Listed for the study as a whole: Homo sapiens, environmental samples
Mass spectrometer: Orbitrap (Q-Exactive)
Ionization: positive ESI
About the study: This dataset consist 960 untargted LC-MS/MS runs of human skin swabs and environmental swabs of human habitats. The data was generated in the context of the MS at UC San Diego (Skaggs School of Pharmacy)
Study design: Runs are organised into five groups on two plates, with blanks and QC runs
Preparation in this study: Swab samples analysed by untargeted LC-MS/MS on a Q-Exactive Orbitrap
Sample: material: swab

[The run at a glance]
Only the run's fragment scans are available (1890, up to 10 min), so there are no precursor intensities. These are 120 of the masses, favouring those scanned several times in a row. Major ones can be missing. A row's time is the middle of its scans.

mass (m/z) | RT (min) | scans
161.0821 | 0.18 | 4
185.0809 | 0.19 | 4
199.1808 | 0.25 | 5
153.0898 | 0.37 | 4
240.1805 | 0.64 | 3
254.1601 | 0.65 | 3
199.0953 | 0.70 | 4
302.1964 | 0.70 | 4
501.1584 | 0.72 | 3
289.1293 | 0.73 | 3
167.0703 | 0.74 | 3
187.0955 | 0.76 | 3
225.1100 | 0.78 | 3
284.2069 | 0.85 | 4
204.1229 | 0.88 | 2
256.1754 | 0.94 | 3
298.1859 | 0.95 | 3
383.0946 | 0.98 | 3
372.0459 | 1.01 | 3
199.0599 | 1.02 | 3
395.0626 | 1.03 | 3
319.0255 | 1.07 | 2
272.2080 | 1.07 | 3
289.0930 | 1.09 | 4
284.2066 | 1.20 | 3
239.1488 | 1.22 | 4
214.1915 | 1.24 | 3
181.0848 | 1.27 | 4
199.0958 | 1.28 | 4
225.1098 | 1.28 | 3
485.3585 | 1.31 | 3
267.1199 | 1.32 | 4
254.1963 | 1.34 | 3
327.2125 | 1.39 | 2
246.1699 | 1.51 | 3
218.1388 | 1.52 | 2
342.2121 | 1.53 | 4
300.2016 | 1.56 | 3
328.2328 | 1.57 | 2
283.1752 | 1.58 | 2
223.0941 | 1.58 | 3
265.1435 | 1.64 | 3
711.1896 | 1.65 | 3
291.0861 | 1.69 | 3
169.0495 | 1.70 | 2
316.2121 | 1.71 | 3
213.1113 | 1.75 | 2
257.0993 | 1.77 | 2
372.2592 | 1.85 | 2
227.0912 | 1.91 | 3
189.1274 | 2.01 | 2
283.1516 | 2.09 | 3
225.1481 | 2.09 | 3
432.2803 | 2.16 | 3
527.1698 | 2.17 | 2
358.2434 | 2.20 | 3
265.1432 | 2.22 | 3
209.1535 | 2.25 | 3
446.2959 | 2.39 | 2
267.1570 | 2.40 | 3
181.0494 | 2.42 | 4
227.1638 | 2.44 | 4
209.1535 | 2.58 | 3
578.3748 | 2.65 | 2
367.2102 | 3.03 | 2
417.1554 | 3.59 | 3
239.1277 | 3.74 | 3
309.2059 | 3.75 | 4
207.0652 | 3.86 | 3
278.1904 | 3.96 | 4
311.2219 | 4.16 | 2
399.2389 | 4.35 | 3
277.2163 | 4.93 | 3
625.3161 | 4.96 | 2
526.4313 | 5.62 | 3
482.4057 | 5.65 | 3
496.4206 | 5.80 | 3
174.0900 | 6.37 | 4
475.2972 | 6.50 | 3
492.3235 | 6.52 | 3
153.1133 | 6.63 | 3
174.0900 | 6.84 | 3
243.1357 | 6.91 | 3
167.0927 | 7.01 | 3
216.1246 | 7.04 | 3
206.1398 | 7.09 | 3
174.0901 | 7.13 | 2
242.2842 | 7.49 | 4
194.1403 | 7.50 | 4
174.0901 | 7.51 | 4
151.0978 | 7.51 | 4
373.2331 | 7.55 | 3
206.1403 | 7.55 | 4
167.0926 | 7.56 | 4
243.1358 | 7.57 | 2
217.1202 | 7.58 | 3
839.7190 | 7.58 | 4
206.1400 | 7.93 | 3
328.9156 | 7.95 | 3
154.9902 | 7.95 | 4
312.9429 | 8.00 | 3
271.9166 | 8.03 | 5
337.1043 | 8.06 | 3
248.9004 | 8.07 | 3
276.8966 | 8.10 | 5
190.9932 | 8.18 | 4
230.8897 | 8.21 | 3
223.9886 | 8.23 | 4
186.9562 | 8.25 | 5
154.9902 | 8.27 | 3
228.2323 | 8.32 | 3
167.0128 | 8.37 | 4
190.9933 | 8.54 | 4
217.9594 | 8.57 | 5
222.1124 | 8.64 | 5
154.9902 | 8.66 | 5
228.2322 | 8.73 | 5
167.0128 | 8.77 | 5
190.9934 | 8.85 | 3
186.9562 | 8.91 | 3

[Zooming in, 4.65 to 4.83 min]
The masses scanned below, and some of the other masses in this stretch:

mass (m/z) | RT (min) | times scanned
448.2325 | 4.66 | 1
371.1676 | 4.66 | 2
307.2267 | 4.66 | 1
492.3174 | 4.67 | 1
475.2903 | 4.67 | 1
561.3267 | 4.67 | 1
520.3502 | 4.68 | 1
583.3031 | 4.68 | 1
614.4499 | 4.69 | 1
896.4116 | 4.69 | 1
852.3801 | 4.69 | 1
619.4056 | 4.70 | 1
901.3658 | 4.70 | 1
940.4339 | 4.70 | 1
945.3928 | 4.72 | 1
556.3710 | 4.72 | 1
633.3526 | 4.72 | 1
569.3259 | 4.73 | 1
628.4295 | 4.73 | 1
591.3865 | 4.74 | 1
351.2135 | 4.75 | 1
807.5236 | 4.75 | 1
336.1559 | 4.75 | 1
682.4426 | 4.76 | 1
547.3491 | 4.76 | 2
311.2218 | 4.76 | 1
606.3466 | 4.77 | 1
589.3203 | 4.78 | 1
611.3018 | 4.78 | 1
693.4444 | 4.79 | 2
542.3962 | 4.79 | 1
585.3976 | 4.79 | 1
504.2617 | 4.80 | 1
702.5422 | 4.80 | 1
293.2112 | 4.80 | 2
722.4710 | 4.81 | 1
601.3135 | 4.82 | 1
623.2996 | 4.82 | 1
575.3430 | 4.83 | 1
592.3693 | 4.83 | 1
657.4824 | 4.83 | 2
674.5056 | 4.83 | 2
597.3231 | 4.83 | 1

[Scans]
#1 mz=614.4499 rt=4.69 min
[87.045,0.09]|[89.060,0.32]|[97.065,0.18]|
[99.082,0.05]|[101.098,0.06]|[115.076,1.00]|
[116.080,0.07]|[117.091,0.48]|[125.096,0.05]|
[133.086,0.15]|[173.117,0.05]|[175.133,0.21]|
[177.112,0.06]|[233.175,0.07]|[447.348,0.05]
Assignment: C30H64NO11+; most likely C30H60O11 as [M+NH4]+. No structure assigned. Estimated probability 0.92. Likely class: Organooxygen compounds.
Ranked candidates for C30H60O11 [M+NH4]+:
- CC(O)COC(C)COC(C)COC(C)COC(C)COC(C)COC(C)COC(C)COC(C)COCC1CO1 (in silico): 14%
- CC(CO)OCC(C)OCC(C)OCC(C)OCC(C)OCC(C)OCC(C)OCC(C)OCC(C)OCC1CO1 (in silico): 3%
- other: 83%
Peaks:
- 233.175 C12H25O4+
- 177.112 C8H17O4+
- 175.133 C9H19O3+
- 173.117 C9H17O3+
- 125.096 C8H13O+
- 117.091 C6H13O2+
- 115.076 C6H11O2+
- 97.065 C6H9O+
- 89.060 C4H9O2+
- 87.045 C4H7O2+

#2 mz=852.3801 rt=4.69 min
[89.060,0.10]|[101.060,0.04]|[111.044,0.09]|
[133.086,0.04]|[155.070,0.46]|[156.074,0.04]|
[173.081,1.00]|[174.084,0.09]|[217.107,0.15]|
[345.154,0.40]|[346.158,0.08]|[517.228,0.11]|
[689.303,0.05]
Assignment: Low-mass fragments fit 111.044 C6H7O2+, 89.060 C4H9O2+.

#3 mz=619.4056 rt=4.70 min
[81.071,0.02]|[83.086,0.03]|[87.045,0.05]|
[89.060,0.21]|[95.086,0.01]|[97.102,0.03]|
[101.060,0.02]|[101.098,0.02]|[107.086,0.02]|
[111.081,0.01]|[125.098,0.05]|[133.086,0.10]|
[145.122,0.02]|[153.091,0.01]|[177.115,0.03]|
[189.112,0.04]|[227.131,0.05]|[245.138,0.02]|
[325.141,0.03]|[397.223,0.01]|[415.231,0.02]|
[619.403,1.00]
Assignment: Comes out with scan 1, and together they fit one molecule, C30H60O11, as [M+NH4]+ there and [M+Na]+ here. So this ion is probably C30H60NaO11+.
Peaks:
- 619.403 C30H60NaO11+ (precursor)
- 415.231 C19H36NaO8+
- 245.138 C12H21O5+
- 189.112 C9H17O4+
- 153.091 C9H13O2+
- 145.122 C8H17O2+
- 111.081 C7H11O+
- 107.086 C8H11+
- 101.060 C5H9O2+
- 97.102 C7H13+
- 95.086 C7H11+
- 89.060 C4H9O2+
- 87.045 C4H7O2+
- 83.086 C6H11+

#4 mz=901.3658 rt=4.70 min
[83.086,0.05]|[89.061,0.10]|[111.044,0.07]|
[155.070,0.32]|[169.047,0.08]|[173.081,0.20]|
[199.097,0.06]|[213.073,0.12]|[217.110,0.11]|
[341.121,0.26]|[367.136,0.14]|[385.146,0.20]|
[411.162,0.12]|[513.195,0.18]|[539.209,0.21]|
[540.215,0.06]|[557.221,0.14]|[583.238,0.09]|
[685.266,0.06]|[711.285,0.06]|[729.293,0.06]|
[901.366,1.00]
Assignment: Low-mass fragments fit 111.044 C6H7O2+, 83.086 C6H11+.

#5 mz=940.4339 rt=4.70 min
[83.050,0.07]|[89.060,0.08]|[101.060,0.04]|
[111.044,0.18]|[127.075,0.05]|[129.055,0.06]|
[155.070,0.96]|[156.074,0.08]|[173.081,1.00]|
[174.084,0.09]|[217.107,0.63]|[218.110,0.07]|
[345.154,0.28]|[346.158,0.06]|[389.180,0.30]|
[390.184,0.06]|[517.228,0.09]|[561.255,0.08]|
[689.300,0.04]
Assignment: Low-mass fragments fit 111.044 C6H7O2+, 89.060 C4H9O2+, 83.050 C5H7O+.

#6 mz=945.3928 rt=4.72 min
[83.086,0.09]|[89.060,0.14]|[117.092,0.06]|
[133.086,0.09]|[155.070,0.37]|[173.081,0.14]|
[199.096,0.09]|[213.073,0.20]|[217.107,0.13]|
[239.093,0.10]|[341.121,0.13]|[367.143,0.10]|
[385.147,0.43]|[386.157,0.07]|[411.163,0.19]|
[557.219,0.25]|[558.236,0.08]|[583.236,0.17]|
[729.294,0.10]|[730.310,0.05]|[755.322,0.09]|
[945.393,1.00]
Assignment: Low-mass fragments fit 89.060 C4H9O2+, 83.086 C6H11+. Commonly read as 89.060 (polyethylene glycol unit), though other structures fit.

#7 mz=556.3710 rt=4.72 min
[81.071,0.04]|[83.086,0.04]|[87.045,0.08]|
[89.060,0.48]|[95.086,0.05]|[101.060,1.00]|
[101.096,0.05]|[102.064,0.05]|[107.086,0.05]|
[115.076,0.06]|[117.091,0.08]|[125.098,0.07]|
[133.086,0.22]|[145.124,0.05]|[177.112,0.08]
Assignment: Low-mass fragments fit 117.091 C6H13O2+, 115.076 C6H11O2+, 101.060 C5H9O2+, 89.060 C4H9O2+, 87.045 C4H7O2+. Commonly read as 89.060 (polyethylene glycol unit), though other structures fit.

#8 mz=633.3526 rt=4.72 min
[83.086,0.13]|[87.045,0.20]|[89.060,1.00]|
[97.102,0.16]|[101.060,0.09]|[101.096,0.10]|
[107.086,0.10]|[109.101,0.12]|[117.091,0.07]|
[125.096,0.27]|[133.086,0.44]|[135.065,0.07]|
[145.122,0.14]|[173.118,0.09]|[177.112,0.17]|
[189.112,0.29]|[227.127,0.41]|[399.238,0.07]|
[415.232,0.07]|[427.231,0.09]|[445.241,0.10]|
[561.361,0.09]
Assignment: Low-mass fragments fit 173.118 C9H17O3+, 125.096 C8H13O+, 117.091 C6H13O2+, 109.101 C8H13+, 107.086 C8H11+, 101.096 C6H13O+, 101.060 C5H9O2+, 97.102 C7H13+, 89.060 C4H9O2+, 87.045 C4H7O2+, 83.086 C6H11+. Commonly read as 89.060 (polyethylene glycol unit), though other structures fit.

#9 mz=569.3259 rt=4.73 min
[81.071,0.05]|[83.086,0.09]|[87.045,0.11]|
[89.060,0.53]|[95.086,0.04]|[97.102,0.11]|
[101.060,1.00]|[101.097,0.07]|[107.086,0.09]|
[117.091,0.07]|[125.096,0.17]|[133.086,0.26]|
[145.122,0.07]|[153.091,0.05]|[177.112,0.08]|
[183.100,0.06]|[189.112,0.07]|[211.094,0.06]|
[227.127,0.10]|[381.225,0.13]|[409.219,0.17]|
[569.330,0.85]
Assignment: Low-mass fragments fit 125.096 C8H13O+, 117.091 C6H13O2+, 107.086 C8H11+, 101.097 C6H13O+, 101.060 C5H9O2+, 97.102 C7H13+, 89.060 C4H9O2+, 87.045 C4H7O2+, 83.086 C6H11+. Commonly read as 89.060 (polyethylene glycol unit), though other structures fit.

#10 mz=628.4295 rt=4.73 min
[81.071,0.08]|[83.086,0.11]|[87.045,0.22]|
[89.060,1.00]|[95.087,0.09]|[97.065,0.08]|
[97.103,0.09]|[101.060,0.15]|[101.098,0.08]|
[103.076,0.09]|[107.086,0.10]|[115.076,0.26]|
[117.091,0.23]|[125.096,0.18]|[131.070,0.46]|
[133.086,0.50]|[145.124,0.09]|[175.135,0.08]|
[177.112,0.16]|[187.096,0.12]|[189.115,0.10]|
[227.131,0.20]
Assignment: Candidate ion formulas, none certain: C32H64NNaO7P+, score 0.10. Low-mass fragments fit 117.091 C6H13O2+, 115.076 C6H11O2+, 107.086 C8H11+, 103.076 C5H11O2+, 101.060 C5H9O2+, 97.065 C6H9O+, 89.060 C4H9O2+, 87.045 C4H7O2+, 83.086 C6H11+. Commonly read as 89.060 (polyethylene glycol unit), though other structures fit.

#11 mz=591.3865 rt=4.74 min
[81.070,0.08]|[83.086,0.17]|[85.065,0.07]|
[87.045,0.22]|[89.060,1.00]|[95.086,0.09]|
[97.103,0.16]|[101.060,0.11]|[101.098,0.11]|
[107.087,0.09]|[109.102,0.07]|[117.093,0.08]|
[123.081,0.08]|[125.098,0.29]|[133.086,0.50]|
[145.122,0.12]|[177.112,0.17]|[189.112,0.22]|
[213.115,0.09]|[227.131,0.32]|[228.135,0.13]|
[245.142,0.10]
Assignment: Low-mass fragments fit 109.102 C8H13+, 101.060 C5H9O2+, 95.086 C7H11+, 89.060 C4H9O2+, 87.045 C4H7O2+, 85.065 C5H9O+, 83.086 C6H11+, 81.070 C6H9+. Commonly read as 89.060 (polyethylene glycol unit), though other structures fit.

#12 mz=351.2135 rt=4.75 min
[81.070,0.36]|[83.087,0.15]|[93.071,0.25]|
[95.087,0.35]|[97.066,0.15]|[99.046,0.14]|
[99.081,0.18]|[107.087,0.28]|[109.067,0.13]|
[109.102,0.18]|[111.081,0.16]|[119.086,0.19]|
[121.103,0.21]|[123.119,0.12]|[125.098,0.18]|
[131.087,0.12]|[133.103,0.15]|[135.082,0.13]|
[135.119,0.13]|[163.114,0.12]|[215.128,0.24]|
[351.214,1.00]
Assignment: Ion formula probably C18H32NaO5+. Much of the strong signal is not assigned to this ion.

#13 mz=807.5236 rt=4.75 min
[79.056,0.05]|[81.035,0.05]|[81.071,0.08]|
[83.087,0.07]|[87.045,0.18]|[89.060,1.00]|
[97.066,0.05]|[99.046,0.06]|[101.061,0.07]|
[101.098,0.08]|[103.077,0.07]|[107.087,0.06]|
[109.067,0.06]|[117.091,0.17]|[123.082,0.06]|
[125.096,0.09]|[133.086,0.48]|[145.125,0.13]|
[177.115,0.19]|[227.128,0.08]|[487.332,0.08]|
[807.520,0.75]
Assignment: Low-mass fragments fit 125.096 C8H13O+, 117.091 C6H13O2+, 89.060 C4H9O2+, 87.045 C4H7O2+. Commonly read as 89.060 (polyethylene glycol unit), though other structures fit.

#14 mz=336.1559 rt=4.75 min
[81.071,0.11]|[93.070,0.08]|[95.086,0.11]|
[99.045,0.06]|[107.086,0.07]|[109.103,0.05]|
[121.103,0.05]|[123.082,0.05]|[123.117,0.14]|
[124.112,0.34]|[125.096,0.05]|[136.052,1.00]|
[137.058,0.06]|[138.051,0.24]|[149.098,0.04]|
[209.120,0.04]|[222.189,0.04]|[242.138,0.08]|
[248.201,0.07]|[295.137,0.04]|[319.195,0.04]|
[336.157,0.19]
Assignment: Candidate ion formulas, none certain: C16H22N3O5+, score 0.14. Low-mass fragments fit 125.096 C8H13O+, 124.112 C8H14N+, 123.117 C9H15+, 107.086 C8H11+, 99.045 C5H7O2+, 95.086 C7H11+, 93.070 C7H9+, 81.071 C6H9+.

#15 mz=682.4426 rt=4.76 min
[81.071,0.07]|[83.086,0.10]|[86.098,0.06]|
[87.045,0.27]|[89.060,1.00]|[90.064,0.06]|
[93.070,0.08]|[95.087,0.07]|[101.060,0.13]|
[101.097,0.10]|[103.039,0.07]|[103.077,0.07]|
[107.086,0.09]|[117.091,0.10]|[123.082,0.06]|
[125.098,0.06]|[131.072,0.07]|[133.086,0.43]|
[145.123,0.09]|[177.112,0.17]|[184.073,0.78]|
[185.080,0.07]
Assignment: The ion is best explained as C37H65NO8P+.
Peaks:
- 184.073 C5H15NO4P+
- 145.123 C8H17O2+
- 117.091 C6H13O2+
- 107.086 C8H11+
- 103.039 C4H7O3+
- 101.097 C6H13O+
- 101.060 C5H9O2+
- 93.070 C7H9+
- 87.045 C4H7O2+
- 83.086 C6H11+

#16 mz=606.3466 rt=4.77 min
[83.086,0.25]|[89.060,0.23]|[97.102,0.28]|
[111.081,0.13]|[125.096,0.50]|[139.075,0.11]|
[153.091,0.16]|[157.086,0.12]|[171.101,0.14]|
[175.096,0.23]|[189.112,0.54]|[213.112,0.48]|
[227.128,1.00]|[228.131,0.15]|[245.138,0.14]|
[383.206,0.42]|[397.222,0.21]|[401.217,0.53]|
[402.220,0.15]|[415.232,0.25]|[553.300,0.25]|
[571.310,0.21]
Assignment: Ion formula probably C29H52NO12+.
Peaks:
- 571.310 C29H47O11+
- 553.300 C29H45O10+
- 415.232 C21H35O8+
- 401.217 C20H33O8+
- 397.222 C21H33O7+
- 383.206 C20H31O7+
- 245.138 C12H21O5+
- 227.128 C12H19O4+
- 213.112 C11H17O4+
- 189.112 C9H17O4+
- 175.096 C8H15O4+
- 171.101 C9H15O3+
- 157.086 C8H13O3+
- 153.091 C9H13O2+
- 139.075 C8H11O2+
- 125.096 C8H13O+
- 111.081 C7H11O+
- 97.102 C7H13+
- 89.060 C4H9O2+
- 83.086 C6H11+

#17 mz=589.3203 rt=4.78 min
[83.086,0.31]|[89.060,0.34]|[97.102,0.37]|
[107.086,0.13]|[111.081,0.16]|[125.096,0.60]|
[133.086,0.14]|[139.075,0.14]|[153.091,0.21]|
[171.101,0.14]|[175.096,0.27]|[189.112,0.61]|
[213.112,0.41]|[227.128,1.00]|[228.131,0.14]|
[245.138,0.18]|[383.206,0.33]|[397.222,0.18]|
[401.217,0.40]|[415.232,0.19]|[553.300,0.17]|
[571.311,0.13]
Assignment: Ion formula probably C29H49O12+.
Peaks:
- 571.311 C29H47O11+
- 553.300 C29H45O10+
- 415.232 C21H35O8+
- 401.217 C20H33O8+
- 397.222 C21H33O7+
- 383.206 C20H31O7+
- 245.138 C12H21O5+
- 227.128 C12H19O4+
- 213.112 C11H17O4+
- 189.112 C9H17O4+
- 175.096 C8H15O4+
- 171.101 C9H15O3+
- 153.091 C9H13O2+
- 139.075 C8H11O2+
- 125.096 C8H13O+
- 111.081 C7H11O+
- 107.086 C8H11+
- 97.102 C7H13+
- 89.060 C4H9O2+
- 83.086 C6H11+

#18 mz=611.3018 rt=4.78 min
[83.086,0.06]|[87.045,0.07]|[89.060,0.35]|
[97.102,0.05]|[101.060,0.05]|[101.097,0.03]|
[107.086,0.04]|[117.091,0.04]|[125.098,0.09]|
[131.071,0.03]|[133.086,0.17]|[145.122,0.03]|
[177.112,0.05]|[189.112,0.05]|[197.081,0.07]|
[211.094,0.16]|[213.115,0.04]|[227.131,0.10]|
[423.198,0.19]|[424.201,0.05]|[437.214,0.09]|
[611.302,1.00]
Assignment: Ion formula probably C29H48NaO12+.
Peaks:
- 611.302 C29H48NaO12+ (precursor)
- 437.214 C21H34NaO8+
- 423.198 C20H32NaO8+
- 211.094 C9H16NaO4+
- 197.081 C10H13O4+
- 189.112 C9H17O4+
- 177.112 C8H17O4+
- 145.122 C8H17O2+
- 131.071 C6H11O3+
- 117.091 C6H13O2+
- 107.086 C8H11+
- 101.097 C6H13O+
- 101.060 C5H9O2+
- 97.102 C7H13+
- 89.060 C4H9O2+
- 87.045 C4H7O2+
- 83.086 C6H11+

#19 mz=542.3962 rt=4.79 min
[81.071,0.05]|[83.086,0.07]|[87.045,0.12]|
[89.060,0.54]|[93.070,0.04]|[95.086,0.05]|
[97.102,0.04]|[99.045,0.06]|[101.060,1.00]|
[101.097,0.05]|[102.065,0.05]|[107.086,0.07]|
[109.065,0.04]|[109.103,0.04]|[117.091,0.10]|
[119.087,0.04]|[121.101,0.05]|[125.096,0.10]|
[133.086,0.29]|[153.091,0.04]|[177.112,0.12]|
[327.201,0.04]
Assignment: Low-mass fragments fit 125.096 C8H13O+, 121.101 C9H13+, 117.091 C6H13O2+, 107.086 C8H11+, 101.060 C5H9O2+, 99.045 C5H7O2+, 95.086 C7H11+, 89.060 C4H9O2+, 87.045 C4H7O2+, 83.086 C6H11+, 81.071 C6H9+. Commonly read as 89.060 (polyethylene glycol unit), though other structures fit.

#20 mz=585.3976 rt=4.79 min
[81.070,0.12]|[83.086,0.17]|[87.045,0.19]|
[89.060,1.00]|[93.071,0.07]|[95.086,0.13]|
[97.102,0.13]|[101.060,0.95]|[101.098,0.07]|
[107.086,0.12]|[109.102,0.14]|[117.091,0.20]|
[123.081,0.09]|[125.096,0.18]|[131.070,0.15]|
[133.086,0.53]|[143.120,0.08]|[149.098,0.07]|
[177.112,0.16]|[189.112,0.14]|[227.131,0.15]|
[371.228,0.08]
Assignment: Candidate ion formulas, none certain: C32H57O9+, score 0.27. Low-mass fragments fit 125.096 C8H13O+, 117.091 C6H13O2+, 109.102 C8H13+, 107.086 C8H11+, 101.060 C5H9O2+, 97.102 C7H13+, 95.086 C7H11+, 89.060 C4H9O2+, 87.045 C4H7O2+, 83.086 C6H11+, 81.070 C6H9+. Commonly read as 89.060 (polyethylene glycol unit), though other structures fit.

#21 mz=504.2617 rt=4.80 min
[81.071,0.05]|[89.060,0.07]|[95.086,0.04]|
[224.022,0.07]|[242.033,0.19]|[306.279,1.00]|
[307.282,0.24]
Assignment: Ion formula probably C24H42NO8S+. Estimated probability 0.56.
Ranked candidates:
- CCCCCCCCCCCCCC=CC=CC(=O)NCCOC(=O)CC(C(=O)O)S(=O)(=O)O as [M+H]+: 20%
- CCCCCCC(O)CC=CCCCCCCCC(=O)NCCOC(=O)C(CC(=O)O)S(=O)(=O)O as [M+H-H2O]+: 3%
- other: 77%
Peaks:
- 306.279 C20H36NO+
- 242.033 C6H12NO7S+
- 224.022 C6H10NO6S+
- 95.086 C7H11+
- 89.060 C4H9O2+
- 81.071 C6H9+

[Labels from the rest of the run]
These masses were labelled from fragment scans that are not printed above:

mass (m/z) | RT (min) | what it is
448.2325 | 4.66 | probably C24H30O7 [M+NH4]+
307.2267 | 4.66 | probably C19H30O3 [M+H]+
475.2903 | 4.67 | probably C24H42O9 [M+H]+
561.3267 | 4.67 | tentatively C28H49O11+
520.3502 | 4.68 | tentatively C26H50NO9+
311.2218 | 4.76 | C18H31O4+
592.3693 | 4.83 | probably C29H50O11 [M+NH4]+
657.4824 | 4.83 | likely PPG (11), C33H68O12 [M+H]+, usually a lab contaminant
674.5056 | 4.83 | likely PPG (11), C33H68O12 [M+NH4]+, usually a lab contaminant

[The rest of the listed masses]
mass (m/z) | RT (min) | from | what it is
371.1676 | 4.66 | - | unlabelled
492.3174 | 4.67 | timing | probably [M+NH4]+ of the molecule that gives 475.2903 (C24H42O9)
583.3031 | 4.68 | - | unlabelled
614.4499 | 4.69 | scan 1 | probably C30H60O11 [M+NH4]+
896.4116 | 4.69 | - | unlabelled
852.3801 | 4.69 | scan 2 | unlabelled
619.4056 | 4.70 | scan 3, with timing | probably [M+Na]+ of the molecule that gives 614.4499 (C30H60O11)
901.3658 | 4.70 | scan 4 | unlabelled
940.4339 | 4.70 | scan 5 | unlabelled
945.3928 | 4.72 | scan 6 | unlabelled
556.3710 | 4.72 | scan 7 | unlabelled
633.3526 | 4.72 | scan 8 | unlabelled
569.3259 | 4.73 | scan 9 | unlabelled
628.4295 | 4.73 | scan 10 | unlabelled
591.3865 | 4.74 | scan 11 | unlabelled
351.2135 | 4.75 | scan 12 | tentatively C18H32NaO5+ (the spectrum may be mixed)
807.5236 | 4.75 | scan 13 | unlabelled
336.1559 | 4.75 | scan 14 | unlabelled
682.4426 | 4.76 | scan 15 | C37H65NO8P+
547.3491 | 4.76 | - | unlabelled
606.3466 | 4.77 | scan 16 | tentatively C29H52NO12+
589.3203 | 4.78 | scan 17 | tentatively C29H49O12+
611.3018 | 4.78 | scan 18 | tentatively C29H48NaO12+
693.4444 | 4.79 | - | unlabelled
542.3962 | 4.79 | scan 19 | unlabelled
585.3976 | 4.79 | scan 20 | unlabelled
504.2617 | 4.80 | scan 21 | tentatively C24H42NO8S+
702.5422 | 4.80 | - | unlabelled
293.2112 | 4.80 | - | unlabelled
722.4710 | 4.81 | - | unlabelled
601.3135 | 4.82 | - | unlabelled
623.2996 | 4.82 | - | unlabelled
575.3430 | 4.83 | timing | probably [M+H]+ of the molecule that gives 592.3693 (C29H50O11)
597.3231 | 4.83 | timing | probably [M+Na]+ of the molecule that gives 592.3693 (C29H50O11)

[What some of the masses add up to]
- At 4.67 min, 2 masses probably come from one molecule, C24H42O9: 475.2903 [M+H]+ and 492.3174 [M+NH4]+.
- At 4.69 min, 2 masses probably come from one molecule, C30H60O11: 614.4499 [M+NH4]+ and 619.4056 [M+Na]+.
- At 4.83 min, 3 masses probably come from one molecule, C29H50O11: 592.3693 [M+NH4]+, 575.3430 [M+H]+ and 597.3231 [M+Na]+.